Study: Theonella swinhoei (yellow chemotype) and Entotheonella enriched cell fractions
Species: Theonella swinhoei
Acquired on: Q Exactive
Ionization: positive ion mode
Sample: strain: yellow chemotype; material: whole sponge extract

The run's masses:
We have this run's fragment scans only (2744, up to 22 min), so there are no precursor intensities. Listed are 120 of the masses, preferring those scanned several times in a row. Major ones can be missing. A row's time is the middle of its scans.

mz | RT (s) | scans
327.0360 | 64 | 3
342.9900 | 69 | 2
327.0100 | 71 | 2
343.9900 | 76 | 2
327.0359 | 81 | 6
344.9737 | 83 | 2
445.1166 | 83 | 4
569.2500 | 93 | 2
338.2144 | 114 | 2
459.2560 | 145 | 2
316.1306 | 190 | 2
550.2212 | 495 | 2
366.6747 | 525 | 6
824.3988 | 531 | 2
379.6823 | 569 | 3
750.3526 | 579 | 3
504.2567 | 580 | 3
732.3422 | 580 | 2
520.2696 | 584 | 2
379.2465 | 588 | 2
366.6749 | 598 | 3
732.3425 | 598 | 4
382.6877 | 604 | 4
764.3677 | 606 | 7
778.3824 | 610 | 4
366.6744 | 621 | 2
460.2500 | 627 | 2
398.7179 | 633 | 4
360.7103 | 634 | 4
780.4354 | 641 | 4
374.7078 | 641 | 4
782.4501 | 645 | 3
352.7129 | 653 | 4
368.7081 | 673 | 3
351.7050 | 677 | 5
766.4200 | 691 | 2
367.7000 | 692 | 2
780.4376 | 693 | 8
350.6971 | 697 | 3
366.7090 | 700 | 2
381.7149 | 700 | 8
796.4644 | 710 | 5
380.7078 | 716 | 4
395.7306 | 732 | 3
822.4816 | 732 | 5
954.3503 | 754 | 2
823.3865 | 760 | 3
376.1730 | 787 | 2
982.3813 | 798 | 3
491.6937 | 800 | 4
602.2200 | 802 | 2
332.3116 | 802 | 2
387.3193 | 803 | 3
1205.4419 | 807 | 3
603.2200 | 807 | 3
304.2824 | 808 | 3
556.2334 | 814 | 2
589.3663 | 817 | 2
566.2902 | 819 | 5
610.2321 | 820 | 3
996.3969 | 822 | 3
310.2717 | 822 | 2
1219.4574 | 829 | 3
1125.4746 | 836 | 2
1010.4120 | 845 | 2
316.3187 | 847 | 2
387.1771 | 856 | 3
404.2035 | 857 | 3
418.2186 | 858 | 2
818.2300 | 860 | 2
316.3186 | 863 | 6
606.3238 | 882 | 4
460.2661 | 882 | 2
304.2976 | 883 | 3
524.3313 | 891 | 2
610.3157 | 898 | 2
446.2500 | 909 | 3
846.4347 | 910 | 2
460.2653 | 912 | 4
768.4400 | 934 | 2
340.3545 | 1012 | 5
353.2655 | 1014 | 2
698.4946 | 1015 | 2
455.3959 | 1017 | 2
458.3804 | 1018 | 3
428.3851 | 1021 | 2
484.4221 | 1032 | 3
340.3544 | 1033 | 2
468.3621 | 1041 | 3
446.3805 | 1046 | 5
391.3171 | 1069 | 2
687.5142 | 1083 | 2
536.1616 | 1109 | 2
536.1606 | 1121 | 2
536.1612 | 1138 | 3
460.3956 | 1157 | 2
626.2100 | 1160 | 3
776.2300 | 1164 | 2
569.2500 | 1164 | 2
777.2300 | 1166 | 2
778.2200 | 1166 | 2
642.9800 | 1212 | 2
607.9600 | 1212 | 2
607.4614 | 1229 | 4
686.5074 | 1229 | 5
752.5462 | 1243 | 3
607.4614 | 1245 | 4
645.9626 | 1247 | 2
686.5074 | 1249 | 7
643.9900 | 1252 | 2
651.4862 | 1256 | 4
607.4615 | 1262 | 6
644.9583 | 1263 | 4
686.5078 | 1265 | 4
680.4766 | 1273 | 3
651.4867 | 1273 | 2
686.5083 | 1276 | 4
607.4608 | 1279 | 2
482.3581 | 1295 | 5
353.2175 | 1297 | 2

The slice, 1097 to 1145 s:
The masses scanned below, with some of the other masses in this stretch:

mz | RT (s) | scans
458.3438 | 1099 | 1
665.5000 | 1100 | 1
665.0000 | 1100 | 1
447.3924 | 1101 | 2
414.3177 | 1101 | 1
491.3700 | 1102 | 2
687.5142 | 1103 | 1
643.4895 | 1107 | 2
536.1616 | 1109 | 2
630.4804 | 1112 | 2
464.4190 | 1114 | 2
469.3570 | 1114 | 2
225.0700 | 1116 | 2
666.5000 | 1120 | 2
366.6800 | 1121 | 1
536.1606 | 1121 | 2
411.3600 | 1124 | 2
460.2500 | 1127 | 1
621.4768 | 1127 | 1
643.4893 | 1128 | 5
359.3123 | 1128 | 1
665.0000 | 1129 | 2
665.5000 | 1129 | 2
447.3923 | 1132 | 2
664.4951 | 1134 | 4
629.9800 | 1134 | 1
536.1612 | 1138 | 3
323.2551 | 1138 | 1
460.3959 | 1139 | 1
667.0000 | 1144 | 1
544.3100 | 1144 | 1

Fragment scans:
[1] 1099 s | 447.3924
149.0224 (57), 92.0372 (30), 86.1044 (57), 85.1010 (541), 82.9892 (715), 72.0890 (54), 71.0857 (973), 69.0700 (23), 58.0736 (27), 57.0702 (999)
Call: Ion C26H56O3P+, likely [M+H]+ of C26H55O3P; structure open.
Assigned peaks: 85.1010 = C6H13+; 82.9892 = H4O3P+; 71.0857 = C5H11+; 57.0702 = C4H9+

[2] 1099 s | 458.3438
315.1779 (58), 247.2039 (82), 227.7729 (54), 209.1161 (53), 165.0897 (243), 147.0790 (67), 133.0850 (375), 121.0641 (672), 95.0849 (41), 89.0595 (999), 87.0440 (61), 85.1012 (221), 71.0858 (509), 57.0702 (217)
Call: [M+NH4]+ of C25H44O6; a weak lead is CCCCCCCCCc1ccc(OCCOCCOCCOCCOCCO)cc1 or something close to it.
Assigned peaks: 315.1779 = C16H27O6+; 247.2039 = C17H27O+; 209.1161 = C12H17O3+; 165.0897 = C10H13O2+; 147.0790 = C10H11O+; 121.0641 = C8H9O+; 95.0849 = C7H11+; 87.0440 = C4H7O2+; 85.1012 = C6H13+; 71.0858 = C5H11+; 57.0702 = C4H9+
Ranked candidates for C25H44O6 [M+NH4]+: CCCCCCCCCc1ccc(OCCOCCOCCOCCOCCO)cc1, p=17%; CCCCCCC(C)(C)c1ccc(OCCOCCOCCOCCOCCO)cc1, p=13%; none of these, p=70%

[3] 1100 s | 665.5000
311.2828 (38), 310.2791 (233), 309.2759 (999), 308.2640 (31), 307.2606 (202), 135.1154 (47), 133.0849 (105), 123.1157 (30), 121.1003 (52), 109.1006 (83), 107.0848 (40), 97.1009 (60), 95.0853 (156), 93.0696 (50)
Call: Small ions: 121.1003 C9H13+, 109.1006 C8H13+, 97.1009 C7H13+, 95.0853 C7H11+, 93.0696 C7H9+.

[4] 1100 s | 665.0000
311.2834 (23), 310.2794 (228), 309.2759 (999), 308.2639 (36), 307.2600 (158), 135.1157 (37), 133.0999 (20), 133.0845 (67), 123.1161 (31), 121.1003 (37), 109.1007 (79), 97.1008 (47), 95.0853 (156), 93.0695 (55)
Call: Small ions: 109.1007 C8H13+, 95.0853 C7H11+, 93.0695 C7H9+.

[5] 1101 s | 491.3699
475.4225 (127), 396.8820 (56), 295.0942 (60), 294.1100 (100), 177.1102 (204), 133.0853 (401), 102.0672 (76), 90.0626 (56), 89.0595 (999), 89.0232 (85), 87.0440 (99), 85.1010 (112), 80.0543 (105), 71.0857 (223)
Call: Small ions: 133.0853 C6H13O3+, 89.0595 C4H9O2+, 89.0232 C3H5O3+, 87.0440 C4H7O2+, 85.1010 C6H13+, 71.0857 C5H11+. Commonly read as 133.0853 (polyethylene glycol unit), 89.0595 (polyethylene glycol unit), though other structures fit.

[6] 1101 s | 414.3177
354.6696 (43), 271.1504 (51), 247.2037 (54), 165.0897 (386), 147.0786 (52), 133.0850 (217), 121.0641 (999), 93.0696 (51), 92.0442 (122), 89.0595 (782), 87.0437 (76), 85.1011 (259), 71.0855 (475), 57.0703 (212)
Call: [M+NH4]+ of C23H40O5; a weak lead is nonoxynol 4, CCCCCCCCCc1ccc(OCCOCCOCCOCCO)cc1 or something close to it.
Assigned peaks: 165.0897 = C10H13O2+; 121.0641 = C8H9O+; 93.0696 = C7H9+; 87.0437 = C4H7O2+; 85.1011 = C6H13+; 71.0855 = C5H11+; 57.0703 = C4H9+

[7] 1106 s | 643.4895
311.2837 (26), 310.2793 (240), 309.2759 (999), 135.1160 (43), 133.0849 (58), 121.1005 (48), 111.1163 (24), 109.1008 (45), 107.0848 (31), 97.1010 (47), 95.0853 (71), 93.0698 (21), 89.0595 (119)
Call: Small ions: 133.0849 C6H13O3+, 95.0853 C7H11+, 89.0595 C4H9O2+.

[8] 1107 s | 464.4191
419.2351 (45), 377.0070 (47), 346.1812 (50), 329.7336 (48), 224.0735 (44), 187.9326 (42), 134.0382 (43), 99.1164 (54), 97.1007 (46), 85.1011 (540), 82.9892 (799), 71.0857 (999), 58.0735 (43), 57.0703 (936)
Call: Best ion formula, uncertain: C26H59NO3P+. Another ion of the same compound would help confirm this.
Assigned peaks: 99.1164 = C7H15+; 97.1007 = C7H13+; 85.1011 = C6H13+; 82.9892 = H4O3P+; 71.0857 = C5H11+; 57.0703 = C4H9+

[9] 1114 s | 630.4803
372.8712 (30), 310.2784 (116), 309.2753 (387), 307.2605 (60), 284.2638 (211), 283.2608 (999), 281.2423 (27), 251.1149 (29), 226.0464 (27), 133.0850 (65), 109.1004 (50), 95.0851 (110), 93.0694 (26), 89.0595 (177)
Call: Small ions: 133.0850 C6H13O3+, 109.1004 C8H13+, 95.0851 C7H11+, 89.0595 C4H9O2+. Commonly read as 89.0595 (polyethylene glycol unit), though other structures fit. Formula candidates: C37H64N3O5+ 0.09.

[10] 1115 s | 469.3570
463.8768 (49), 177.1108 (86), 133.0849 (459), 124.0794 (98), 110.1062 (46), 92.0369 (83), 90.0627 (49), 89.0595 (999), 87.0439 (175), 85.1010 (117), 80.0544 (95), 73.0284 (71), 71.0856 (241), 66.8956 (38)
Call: Small ions: 133.0849 C6H13O3+, 89.0595 C4H9O2+, 87.0439 C4H7O2+, 85.1010 C6H13+, 73.0284 C3H5O2+, 71.0856 C5H11+. Commonly read as 133.0849 (polyethylene glycol unit), 89.0595 (polyethylene glycol unit), though other structures fit.

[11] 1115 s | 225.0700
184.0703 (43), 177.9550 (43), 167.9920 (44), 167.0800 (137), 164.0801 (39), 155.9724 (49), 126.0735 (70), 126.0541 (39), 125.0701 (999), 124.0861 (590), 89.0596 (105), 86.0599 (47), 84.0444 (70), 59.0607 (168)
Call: Small ions: 125.0701 C6H9N2O+, 84.0444 C4H6NO+, 59.0607 C2H7N2+.

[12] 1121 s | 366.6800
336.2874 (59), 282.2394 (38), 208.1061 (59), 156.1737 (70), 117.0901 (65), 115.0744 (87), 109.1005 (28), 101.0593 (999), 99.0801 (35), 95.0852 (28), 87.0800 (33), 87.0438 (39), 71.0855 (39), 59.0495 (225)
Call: Small ions: 156.1737 C10H22N+, 117.0901 C6H13O2+, 101.0593 C5H9O2+, 59.0495 C3H7O+.

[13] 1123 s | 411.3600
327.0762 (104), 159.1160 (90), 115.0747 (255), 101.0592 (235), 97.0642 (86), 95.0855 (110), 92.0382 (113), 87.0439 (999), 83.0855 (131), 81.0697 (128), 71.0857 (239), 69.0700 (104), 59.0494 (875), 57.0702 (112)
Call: Small ions: 159.1160 C12H15+, 115.0747 C6H11O2+, 101.0592 C5H9O2+, 97.0642 C6H9O+, 95.0855 C7H11+, 87.0439 C4H7O2+, 83.0855 C6H11+, 81.0697 C6H9+, 71.0857 C5H11+, 69.0700 C5H9+, 59.0494 C3H7O+, 57.0702 C4H9+.

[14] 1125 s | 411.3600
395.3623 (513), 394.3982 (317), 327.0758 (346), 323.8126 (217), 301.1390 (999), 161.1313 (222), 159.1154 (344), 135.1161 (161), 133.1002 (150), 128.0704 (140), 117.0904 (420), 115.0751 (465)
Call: Small ions: 161.1313 C12H17+, 159.1154 C12H15+, 135.1161 C10H15+, 133.1002 C10H13+, 128.0704 C6H10NO2+, 117.0904 C6H13O2+, 115.0751 C6H11O2+.

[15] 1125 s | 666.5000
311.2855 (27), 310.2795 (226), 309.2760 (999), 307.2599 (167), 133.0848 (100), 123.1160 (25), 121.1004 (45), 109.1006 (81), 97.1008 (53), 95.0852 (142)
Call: Small ions: 109.1006 C8H13+, 97.1008 C7H13+, 95.0852 C7H11+.

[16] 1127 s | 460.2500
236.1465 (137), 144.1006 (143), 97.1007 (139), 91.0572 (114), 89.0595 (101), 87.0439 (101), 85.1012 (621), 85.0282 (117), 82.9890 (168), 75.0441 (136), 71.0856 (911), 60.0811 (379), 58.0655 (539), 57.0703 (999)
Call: Small ions: 97.1007 C7H13+, 89.0595 C4H9O2+, 87.0439 C4H7O2+, 85.1012 C6H13+, 85.0282 C4H5O2+, 75.0441 C3H7O2+, 71.0856 C5H11+, 60.0811 C3H10N+, 58.0655 C3H8N+.

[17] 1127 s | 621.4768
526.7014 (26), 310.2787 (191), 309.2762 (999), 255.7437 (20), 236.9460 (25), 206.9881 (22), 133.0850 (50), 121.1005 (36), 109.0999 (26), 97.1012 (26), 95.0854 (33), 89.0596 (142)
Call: Small ions: 133.0850 C6H13O3+, 89.0596 C4H9O2+. Formula candidates: C36H65N2O6+ 0.09.

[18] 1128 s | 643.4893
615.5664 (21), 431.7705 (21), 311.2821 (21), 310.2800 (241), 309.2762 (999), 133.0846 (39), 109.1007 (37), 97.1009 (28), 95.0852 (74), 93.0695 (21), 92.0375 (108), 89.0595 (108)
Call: Formula candidates: C40H67O6+ 0.56. If right, neutral C40H66O6, [M+H]+. Assuming C40H67O6+: fragments: 309.2762 C20H37O2+, 95.0852 C7H11+.

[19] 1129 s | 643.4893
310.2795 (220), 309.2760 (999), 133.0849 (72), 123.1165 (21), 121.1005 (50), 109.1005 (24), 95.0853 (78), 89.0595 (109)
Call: Small ions: 133.0849 C6H13O3+, 95.0853 C7H11+, 89.0595 C4H9O2+.

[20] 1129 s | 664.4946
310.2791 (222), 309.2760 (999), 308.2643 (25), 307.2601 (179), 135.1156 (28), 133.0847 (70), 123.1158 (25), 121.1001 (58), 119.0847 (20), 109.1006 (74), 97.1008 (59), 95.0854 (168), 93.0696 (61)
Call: Ion C35H70NO10+, likely [M+NH4]+ of C35H66O10; structure open.

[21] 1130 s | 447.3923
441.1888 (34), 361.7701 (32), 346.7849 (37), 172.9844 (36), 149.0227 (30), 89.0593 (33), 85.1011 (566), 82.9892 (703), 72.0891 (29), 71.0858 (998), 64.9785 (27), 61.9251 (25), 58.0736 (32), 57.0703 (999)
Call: Ion C26H56O3P+, likely [M+H]+ of C26H55O3P; structure open.
Assigned peaks: 85.1011 = C6H13+; 82.9892 = H4O3P+; 71.0858 = C5H11+; 57.0703 = C4H9+

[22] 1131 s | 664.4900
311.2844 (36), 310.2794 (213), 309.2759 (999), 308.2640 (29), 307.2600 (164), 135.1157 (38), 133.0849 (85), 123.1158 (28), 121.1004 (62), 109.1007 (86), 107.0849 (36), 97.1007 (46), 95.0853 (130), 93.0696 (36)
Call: Small ions: 133.0849 C6H13O3+, 121.1004 C9H13+, 109.1007 C8H13+, 95.0853 C7H11+.

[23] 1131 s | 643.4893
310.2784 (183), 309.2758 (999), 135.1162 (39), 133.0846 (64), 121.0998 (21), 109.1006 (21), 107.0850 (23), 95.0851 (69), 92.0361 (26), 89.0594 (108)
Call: Small ions: 95.0851 C7H11+, 89.0594 C4H9O2+.

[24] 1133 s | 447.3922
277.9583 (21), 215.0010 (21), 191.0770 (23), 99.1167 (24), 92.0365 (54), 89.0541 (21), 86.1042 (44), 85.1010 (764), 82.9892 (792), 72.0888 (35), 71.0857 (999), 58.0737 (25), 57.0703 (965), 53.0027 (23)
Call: Ion C26H56O3P+, likely [M+H]+ of C26H55O3P; structure open.
Assigned peaks: 85.1010 = C6H13+; 82.9892 = H4O3P+; 71.0857 = C5H11+; 57.0703 = C4H9+

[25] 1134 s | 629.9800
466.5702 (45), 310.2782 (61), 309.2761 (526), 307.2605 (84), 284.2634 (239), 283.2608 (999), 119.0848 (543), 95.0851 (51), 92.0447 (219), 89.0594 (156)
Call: Small ions: 119.0848 C9H11+, 95.0851 C7H11+, 89.0594 C4H9O2+. Commonly read as 89.0594 (polyethylene glycol unit), though other structures fit.

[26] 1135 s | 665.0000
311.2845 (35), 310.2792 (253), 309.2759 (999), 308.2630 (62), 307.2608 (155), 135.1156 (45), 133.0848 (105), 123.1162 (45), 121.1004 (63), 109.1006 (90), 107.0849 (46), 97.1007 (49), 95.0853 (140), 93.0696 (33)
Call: Small ions: 121.1004 C9H13+, 109.1006 C8H13+, 95.0853 C7H11+.

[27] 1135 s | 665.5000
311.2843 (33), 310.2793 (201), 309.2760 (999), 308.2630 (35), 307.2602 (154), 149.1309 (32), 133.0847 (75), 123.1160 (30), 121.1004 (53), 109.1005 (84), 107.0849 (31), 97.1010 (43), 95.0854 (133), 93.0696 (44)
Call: Best ion formula, uncertain: C35H70NO10+. What was isolated is the M+1 isotope of that ion.

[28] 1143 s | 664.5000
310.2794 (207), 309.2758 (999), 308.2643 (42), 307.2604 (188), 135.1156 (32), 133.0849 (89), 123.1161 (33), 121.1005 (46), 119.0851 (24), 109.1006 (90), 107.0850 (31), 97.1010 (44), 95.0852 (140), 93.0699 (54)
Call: Small ions: 133.0849 C6H13O3+, 109.1006 C8H13+, 95.0852 C7H11+, 93.0699 C7H9+.

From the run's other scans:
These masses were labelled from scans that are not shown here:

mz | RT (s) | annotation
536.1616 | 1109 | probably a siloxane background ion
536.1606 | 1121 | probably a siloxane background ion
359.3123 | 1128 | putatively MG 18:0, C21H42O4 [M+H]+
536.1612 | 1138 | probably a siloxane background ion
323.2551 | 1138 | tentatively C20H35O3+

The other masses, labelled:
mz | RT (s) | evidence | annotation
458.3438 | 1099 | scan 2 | tentatively CCCCCCCCCc1ccc(OCCOCCOCCOCCOCCO)cc1 or an isomer, C25H44O6 [M+NH4]+, usually a lab contaminant
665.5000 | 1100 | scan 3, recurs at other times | no label (perhaps background, or a peak's tail)
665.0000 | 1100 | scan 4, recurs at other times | no label (perhaps background, or a peak's tail)
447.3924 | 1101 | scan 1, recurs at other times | probably C26H55O3P [M+H]+ (perhaps background, or a peak's tail)
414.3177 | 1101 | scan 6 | tentatively nonoxynol 4 or an isomer, C23H40O5 [M+NH4]+, usually a lab contaminant
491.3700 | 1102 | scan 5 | no label
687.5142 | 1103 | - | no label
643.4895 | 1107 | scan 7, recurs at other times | no label (perhaps background, or a peak's tail)
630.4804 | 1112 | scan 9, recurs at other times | no label (perhaps background, or a peak's tail)
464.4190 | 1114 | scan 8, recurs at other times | tentatively C26H59NO3P+ (perhaps background, or a peak's tail)
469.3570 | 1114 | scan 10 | no label
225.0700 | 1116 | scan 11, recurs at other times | no label (perhaps background, or a peak's tail)
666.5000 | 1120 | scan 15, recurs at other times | no label (perhaps background, or a peak's tail)
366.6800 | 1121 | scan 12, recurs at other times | no label (perhaps background, or a peak's tail)
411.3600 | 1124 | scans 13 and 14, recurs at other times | no label (perhaps background, or a peak's tail)
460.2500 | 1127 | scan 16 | no label
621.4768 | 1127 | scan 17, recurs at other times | no label (perhaps background, or a peak's tail)
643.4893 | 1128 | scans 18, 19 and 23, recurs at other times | no label (perhaps background, or a peak's tail)
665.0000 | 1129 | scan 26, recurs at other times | no label (perhaps background, or a peak's tail)
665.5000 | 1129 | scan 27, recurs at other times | perhaps an isotope peak of C35H70NO10+ (perhaps background, or a peak's tail)
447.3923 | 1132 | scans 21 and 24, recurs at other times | probably C26H55O3P [M+H]+ (perhaps background, or a peak's tail)
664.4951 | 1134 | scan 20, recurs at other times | probably C35H66O10 [M+NH4]+ (perhaps background, or a peak's tail)
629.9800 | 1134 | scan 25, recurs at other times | no label (perhaps background, or a peak's tail)
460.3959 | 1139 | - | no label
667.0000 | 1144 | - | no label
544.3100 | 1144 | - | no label